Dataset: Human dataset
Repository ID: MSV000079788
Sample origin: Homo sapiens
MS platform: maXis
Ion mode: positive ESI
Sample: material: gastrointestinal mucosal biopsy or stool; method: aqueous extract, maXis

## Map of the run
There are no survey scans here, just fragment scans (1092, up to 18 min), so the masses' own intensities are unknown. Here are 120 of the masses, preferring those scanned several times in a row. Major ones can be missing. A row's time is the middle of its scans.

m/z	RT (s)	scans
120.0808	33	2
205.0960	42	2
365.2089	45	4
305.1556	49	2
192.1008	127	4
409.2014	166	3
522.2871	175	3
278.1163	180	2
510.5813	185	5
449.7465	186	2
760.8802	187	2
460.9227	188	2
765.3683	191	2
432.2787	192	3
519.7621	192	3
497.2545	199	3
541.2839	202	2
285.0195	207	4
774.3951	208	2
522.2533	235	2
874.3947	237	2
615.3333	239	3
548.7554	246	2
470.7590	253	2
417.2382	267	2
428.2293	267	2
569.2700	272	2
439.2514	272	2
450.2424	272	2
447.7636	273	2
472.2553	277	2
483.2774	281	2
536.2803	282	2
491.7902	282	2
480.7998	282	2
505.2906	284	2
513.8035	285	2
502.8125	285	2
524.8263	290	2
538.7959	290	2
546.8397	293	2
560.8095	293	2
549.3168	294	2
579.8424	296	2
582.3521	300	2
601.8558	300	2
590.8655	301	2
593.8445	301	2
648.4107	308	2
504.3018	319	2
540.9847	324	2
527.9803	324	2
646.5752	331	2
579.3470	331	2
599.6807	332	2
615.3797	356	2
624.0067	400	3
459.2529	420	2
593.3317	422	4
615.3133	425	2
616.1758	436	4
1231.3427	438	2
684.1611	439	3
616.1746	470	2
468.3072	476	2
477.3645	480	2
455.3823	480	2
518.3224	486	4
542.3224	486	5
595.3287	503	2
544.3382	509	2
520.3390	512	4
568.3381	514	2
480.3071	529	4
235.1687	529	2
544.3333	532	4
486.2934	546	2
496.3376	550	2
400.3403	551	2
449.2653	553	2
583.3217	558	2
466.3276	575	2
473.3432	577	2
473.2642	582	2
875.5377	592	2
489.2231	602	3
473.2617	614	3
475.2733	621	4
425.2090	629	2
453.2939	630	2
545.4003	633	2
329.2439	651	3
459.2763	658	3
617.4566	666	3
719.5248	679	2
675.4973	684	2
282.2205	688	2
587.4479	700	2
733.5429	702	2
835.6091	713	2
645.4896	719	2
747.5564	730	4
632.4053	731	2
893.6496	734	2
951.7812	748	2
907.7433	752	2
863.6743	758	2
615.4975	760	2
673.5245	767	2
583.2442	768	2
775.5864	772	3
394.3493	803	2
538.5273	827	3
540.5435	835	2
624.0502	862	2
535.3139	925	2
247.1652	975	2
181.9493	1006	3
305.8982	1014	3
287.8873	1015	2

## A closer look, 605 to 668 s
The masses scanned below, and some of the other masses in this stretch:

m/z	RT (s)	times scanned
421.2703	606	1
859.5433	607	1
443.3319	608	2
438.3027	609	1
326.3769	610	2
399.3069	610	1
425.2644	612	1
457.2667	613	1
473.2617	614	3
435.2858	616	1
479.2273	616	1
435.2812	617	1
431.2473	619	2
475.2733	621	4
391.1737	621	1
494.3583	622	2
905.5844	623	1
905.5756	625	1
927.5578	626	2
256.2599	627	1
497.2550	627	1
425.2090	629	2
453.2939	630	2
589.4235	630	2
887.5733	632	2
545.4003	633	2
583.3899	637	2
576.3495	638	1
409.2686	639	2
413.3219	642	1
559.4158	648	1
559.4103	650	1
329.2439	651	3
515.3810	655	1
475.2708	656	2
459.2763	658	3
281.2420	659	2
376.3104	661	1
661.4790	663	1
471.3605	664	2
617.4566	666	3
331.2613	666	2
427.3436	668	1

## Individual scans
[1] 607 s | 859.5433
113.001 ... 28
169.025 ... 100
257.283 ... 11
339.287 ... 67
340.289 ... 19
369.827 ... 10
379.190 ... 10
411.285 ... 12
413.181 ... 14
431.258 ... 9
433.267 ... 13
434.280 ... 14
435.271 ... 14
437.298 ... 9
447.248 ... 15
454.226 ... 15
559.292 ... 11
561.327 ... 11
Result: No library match. Formula: undetermined.

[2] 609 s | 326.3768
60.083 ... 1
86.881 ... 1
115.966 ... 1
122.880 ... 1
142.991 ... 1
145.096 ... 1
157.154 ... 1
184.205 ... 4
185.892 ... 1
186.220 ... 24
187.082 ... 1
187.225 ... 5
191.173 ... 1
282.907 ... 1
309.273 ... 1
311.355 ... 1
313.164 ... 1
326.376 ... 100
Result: Tentatively Didecyl-dimethylammonium, CCCCCCCCCC[N+](C)(C)CCCCCCCCCC or a related isomer (C22H48N, [M]+). Class: Organonitrogen compounds.
Assigned peaks:
  326.376: precursor
  186.220: C12H28N+
  184.205: C12H26N+

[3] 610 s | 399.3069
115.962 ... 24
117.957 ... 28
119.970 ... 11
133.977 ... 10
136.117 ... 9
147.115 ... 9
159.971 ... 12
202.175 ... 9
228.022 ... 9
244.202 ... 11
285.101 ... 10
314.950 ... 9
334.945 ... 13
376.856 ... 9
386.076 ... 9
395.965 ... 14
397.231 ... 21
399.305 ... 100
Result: Tentative composition C21H44NaO5+. Another ion of the same compound would help confirm this. Some main peaks are unassigned, so the spectrum may be mixed.

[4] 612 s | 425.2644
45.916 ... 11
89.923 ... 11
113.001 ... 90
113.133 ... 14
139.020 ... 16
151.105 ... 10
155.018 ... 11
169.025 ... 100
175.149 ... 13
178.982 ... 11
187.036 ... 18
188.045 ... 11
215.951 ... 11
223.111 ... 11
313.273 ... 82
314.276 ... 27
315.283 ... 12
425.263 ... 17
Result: Ion C20H42O7P+, likely [M+H]+ of C20H41O7P; structure open.
Possible structures for C20H41O7P [M+H]+ (probability):
  CCCCCCCCCCCCCCCC(=O)OCC(O)COP(=O)(O)OC 0.44
  (4-hexadecanoyloxy-1,1-dihydroxybutyl)phosphonic acid, CCCCCCCCCCCCCCCC(=O)OCCCC(O)(O)P(=O)(O)O 0.05
  (4-hexadecanoyloxy-4,4-dihydroxybutyl)phosphonic acid, CCCCCCCCCCCCCCCC(=O)OC(O)(O)CCCP(=O)(O)O 0.04
  not listed 0.47
Assigned peaks:
  425.263: precursor
  313.273: C19H37O3+
  187.036: C4H12O6P+
  169.025: C4H10O5P+
  113.133: C8H17+
  113.001: CH6O4P+

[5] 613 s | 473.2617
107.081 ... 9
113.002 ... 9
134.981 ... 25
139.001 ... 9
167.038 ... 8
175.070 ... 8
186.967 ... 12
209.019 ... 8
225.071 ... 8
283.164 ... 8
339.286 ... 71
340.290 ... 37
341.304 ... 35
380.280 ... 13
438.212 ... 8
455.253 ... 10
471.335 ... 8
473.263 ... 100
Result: Tentatively CCCCCCCCC=CCCCCCCCC(=O)OCC(O)COP(=O)(O)OC or a related isomer (C22H43O7P, [M+Na]+). Class: Glycerophospholipids. A better scan would help confirm this.
Assigned peaks:
  473.263: precursor
  455.253: C22H41NaO6P+
  341.304: C21H41O3+
  283.164: C12H28O5P+
  134.981: CH5NaO4P+

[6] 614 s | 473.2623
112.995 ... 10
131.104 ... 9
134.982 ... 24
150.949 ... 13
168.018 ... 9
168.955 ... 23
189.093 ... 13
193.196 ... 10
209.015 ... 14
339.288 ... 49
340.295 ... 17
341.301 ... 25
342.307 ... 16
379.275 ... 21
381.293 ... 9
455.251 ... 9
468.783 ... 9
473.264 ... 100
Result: The ion is C22H43NaO7P+. A better scan would help confirm this.

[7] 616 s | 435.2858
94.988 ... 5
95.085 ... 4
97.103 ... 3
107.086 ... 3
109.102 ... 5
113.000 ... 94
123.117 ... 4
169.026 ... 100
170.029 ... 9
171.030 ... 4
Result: Ion C22H44O6P+, likely [M+H]+ of C22H43O6P; structure open.
Possible structures for C22H43O6P [M+H]+ (probability):
  CCCCCCCCC=CCCCCCCC=COCC(O)COP(=O)(O)OC (in silico) 0.15
  not listed 0.85
Assigned peaks:
  169.026: C4H10O5P+
  113.000: CH6O4P+
  94.988: CH4O3P+

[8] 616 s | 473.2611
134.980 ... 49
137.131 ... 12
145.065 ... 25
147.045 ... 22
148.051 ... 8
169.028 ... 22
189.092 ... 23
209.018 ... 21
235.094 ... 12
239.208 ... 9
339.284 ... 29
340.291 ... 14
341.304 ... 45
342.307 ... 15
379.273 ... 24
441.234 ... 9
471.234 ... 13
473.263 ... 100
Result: Tentatively CCCCCCCCC=CCCCCCCCC(=O)OCC(O)COP(=O)(O)OC or a related isomer (C22H43O7P, [M+Na]+). Class: Glycerophospholipids. A better scan would help confirm this.
Assigned peaks:
  473.263: precursor
  441.234: C21H39NaO6P+
  341.304: C21H41O3+
  339.284: C19H40NaO3+
  209.018: C4H11NaO6P+
  145.065: C10H9O+
  134.980: CH5NaO4P+

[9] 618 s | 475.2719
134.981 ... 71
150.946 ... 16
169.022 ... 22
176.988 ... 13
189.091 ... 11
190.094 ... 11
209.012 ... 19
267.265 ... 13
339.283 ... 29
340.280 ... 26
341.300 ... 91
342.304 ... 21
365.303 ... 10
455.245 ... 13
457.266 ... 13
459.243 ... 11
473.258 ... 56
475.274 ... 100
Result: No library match. Formula: undetermined.

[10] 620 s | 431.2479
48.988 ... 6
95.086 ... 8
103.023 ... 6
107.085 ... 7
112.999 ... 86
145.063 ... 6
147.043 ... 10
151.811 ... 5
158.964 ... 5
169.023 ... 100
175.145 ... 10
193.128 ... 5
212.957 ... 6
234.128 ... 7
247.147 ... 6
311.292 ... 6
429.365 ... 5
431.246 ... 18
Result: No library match. Formula: undetermined. By mass alone: 107.085 C8H11+, 95.086 C7H11+.

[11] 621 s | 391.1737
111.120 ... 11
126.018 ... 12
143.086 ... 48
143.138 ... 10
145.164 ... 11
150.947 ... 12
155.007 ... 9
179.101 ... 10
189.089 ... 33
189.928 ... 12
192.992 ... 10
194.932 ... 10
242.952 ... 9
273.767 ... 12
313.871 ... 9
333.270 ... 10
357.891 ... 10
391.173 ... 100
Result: Tentative composition C21H27O7+.

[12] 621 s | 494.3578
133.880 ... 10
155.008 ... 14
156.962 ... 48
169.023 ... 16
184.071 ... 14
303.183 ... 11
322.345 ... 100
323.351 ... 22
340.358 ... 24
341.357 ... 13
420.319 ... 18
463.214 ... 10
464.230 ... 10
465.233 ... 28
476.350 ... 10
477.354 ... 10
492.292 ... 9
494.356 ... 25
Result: Tentative composition C25H53NO6P+.

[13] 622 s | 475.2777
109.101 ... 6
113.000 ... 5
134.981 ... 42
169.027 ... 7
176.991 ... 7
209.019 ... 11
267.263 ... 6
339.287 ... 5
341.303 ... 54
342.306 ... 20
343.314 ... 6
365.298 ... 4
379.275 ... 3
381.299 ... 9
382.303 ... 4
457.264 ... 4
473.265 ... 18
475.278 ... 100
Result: Tentatively CCCCCCCCCCCCCCCCCC(=O)OCC(O)COP(=O)(O)OC or a related isomer (C22H45O7P, [M+Na]+). Class: Glycerophospholipids.
Assigned peaks:
  475.278: precursor
  457.264: C22H43NaO6P+
  381.299: C21H42NaO4+
  341.303: C21H41O3+
  176.991: C3H7NaO5P+
  134.981: CH5NaO4P+
  109.101: C8H13+

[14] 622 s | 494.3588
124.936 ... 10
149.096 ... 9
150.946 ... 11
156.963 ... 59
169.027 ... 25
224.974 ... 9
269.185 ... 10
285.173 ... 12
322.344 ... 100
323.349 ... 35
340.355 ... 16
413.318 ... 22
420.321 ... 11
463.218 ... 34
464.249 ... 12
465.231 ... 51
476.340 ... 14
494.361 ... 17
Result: The ion is C25H53NO6P+. A better scan would help confirm this.

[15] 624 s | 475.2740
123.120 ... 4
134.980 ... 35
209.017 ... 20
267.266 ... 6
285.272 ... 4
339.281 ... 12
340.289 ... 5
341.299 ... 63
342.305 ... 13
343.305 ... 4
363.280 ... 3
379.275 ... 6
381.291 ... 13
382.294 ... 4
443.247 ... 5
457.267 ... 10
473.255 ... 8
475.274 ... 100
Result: Ion C22H45NaO7P+, likely [M+Na]+ of C22H45O7P; structure open. Class: Glycerophospholipids.
Possible structures for C22H45O7P [M+Na]+ (probability):
  CCCCCCCCCCCCCCCCCC(=O)OCC(O)COP(=O)(O)OC 0.50
  CCCCCCCCCCCCCCCCCC(=O)OC(CO)COP(=O)(O)OC (in silico) 0.04
  not listed 0.46
Assigned peaks:
  475.274: precursor
  457.267: C22H43NaO6P+
  267.266: C18H35O+
  209.017: C4H11NaO6P+
  134.980: CH5NaO4P+

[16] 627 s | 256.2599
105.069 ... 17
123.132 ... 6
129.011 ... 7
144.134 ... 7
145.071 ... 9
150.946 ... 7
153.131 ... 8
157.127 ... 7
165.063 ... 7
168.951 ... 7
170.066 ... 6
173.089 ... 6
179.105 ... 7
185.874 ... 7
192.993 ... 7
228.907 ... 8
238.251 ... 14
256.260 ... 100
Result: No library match. Formula: undetermined.

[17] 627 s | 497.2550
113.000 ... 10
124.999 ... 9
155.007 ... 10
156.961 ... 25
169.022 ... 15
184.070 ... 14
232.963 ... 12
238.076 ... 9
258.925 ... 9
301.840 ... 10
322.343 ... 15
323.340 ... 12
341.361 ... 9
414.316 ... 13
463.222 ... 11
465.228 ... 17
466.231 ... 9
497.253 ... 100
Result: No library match. Formula: undetermined. Precursor loses CH4O to 465.228. By mass alone: 169.022 C6H5N2O4+.

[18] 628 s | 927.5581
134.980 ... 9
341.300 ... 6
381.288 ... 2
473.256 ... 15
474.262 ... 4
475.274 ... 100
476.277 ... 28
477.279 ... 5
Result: Tentative composition C44H90NaO14P2+. Class: Glycerophospholipids.
Assigned peaks:
  134.980: CH5NaO4P+

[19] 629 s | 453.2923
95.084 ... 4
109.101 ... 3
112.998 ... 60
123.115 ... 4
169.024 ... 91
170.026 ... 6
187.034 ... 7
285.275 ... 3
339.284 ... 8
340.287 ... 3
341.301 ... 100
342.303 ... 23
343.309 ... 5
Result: Ion C22H46O7P+, likely [M+H]+ of C22H45O7P; structure open. Class: Glycerophospholipids.
Possible structures for C22H45O7P [M+H]+ (probability):
  CCCCCCCCCCCCCCCCCC(=O)OCC(O)COP(=O)(O)OC 0.53
  CCCCCCCCCCCCCCCCCC(=O)OC(CO)COP(=O)(O)OC (in silico) 0.03
  not listed 0.44
Assigned peaks:
  341.301: C21H41O3+
  112.998: CH6O4P+

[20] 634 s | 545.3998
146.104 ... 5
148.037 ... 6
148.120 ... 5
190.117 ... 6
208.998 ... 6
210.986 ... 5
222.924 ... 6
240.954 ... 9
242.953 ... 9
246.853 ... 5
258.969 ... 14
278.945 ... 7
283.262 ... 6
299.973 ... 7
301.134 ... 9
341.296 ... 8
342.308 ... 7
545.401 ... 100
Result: Tentative composition C28H58NaO8+. Another ion of the same compound would help confirm this.

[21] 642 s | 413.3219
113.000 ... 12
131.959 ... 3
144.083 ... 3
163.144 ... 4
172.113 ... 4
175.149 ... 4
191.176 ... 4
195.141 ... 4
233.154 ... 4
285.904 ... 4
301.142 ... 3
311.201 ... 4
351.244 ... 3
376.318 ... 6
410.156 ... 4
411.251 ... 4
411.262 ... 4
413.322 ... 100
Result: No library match. Formula: undetermined.

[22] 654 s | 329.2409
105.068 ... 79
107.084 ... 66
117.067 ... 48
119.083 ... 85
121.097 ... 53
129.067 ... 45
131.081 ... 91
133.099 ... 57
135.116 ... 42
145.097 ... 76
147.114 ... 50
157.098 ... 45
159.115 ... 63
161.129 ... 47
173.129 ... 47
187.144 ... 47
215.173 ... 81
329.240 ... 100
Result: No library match. Formula: undetermined.

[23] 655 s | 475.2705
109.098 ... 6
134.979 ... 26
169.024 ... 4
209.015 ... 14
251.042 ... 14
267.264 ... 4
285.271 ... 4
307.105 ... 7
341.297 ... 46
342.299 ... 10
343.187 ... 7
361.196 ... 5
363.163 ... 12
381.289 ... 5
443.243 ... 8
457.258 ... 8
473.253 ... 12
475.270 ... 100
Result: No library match. Formula: undetermined. Precursor loses H2O to 457.258, CH4O to 443.243.

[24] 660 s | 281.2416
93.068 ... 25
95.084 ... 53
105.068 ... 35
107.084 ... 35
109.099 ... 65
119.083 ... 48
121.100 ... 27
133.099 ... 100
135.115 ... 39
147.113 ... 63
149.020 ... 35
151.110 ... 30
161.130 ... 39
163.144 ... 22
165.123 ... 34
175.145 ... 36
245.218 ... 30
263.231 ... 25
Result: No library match. Formula: undetermined. Precursor loses H2O to 263.231.

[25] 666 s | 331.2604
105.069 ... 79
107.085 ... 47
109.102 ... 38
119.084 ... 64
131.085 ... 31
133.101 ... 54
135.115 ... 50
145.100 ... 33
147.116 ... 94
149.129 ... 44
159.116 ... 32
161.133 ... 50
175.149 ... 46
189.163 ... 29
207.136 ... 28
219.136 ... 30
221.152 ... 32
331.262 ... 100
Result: Likely the lipid FA 22:5 (C22H34O2, [M+H]+). A better scan would help confirm this.
Assigned peaks:
  331.262: precursor
  221.152: C14H21O2+
  219.136: C14H19O2+
  207.136: C13H19O2+
  189.163: C14H21+
  175.149: C13H19+
  161.133: C12H17+
  159.116: C12H15+
  147.116: C11H15+
  145.100: C11H13+
  135.115: C10H15+
  133.101: C10H13+
  131.085: C10H11+
  119.084: C9H11+
  109.102: C8H13+
  107.085: C8H11+
  105.069: C8H9+

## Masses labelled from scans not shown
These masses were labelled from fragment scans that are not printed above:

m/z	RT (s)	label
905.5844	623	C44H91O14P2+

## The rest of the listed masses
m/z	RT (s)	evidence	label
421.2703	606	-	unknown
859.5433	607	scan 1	unknown
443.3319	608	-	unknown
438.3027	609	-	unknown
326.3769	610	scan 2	tentatively Didecyl-dimethylammonium or an isomer, C22H48N [M]+, usually a lab contaminant
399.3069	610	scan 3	tentatively C21H44NaO5+ (the spectrum may be mixed)
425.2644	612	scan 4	probably C20H41O7P [M+H]+
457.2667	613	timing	probably [M+Na]+ of the molecule that gives 435.2858 (C22H43O6P)
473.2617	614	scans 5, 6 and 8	tentatively CCCCCCCCC=CCCCCCCCC(=O)OCC(O)COP(=O)(O)OC or an isomer, C22H43O7P [M+Na]+
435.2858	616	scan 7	probably C22H43O6P [M+H]+
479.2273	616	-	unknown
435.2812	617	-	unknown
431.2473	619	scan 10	unknown
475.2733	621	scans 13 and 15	tentatively CCCCCCCCCCCCCCCCCC(=O)OCC(O)COP(=O)(O)OC or an isomer, C22H45O7P [M+Na]+
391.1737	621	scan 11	tentatively C21H27O7+
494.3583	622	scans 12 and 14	tentatively C25H53NO6P+
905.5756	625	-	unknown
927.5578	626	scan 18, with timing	probably [2M+Na]+ of the molecule that gives 453.2939 (C22H45O7P)
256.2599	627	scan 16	unknown
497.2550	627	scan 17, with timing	probably [M+2Na-H]+ of the molecule that gives 453.2939 (C22H45O7P)
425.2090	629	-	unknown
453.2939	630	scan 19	probably C22H45O7P [M+H]+
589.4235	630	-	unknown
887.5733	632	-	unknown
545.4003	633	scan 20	tentatively C28H58NaO8+
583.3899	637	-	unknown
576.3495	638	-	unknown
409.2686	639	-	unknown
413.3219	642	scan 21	unknown
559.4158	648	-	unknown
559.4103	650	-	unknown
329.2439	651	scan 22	unknown
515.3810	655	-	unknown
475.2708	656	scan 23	unknown
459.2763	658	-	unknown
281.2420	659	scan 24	unknown
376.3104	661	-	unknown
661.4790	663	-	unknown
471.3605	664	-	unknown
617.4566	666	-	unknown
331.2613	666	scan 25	likely FA 22:5, C22H34O2 [M+H]+
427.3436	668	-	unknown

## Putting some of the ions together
- At 616 s, 2 masses probably come from one molecule, C22H43O6P: 435.2858 [M+H]+ and 457.2667 [M+Na]+.
- At 630 s, 3 masses probably come from one molecule, C22H45O7P: 453.2939 [M+H]+, 497.2550 [M+2Na-H]+ and 927.5578 [2M+Na]+.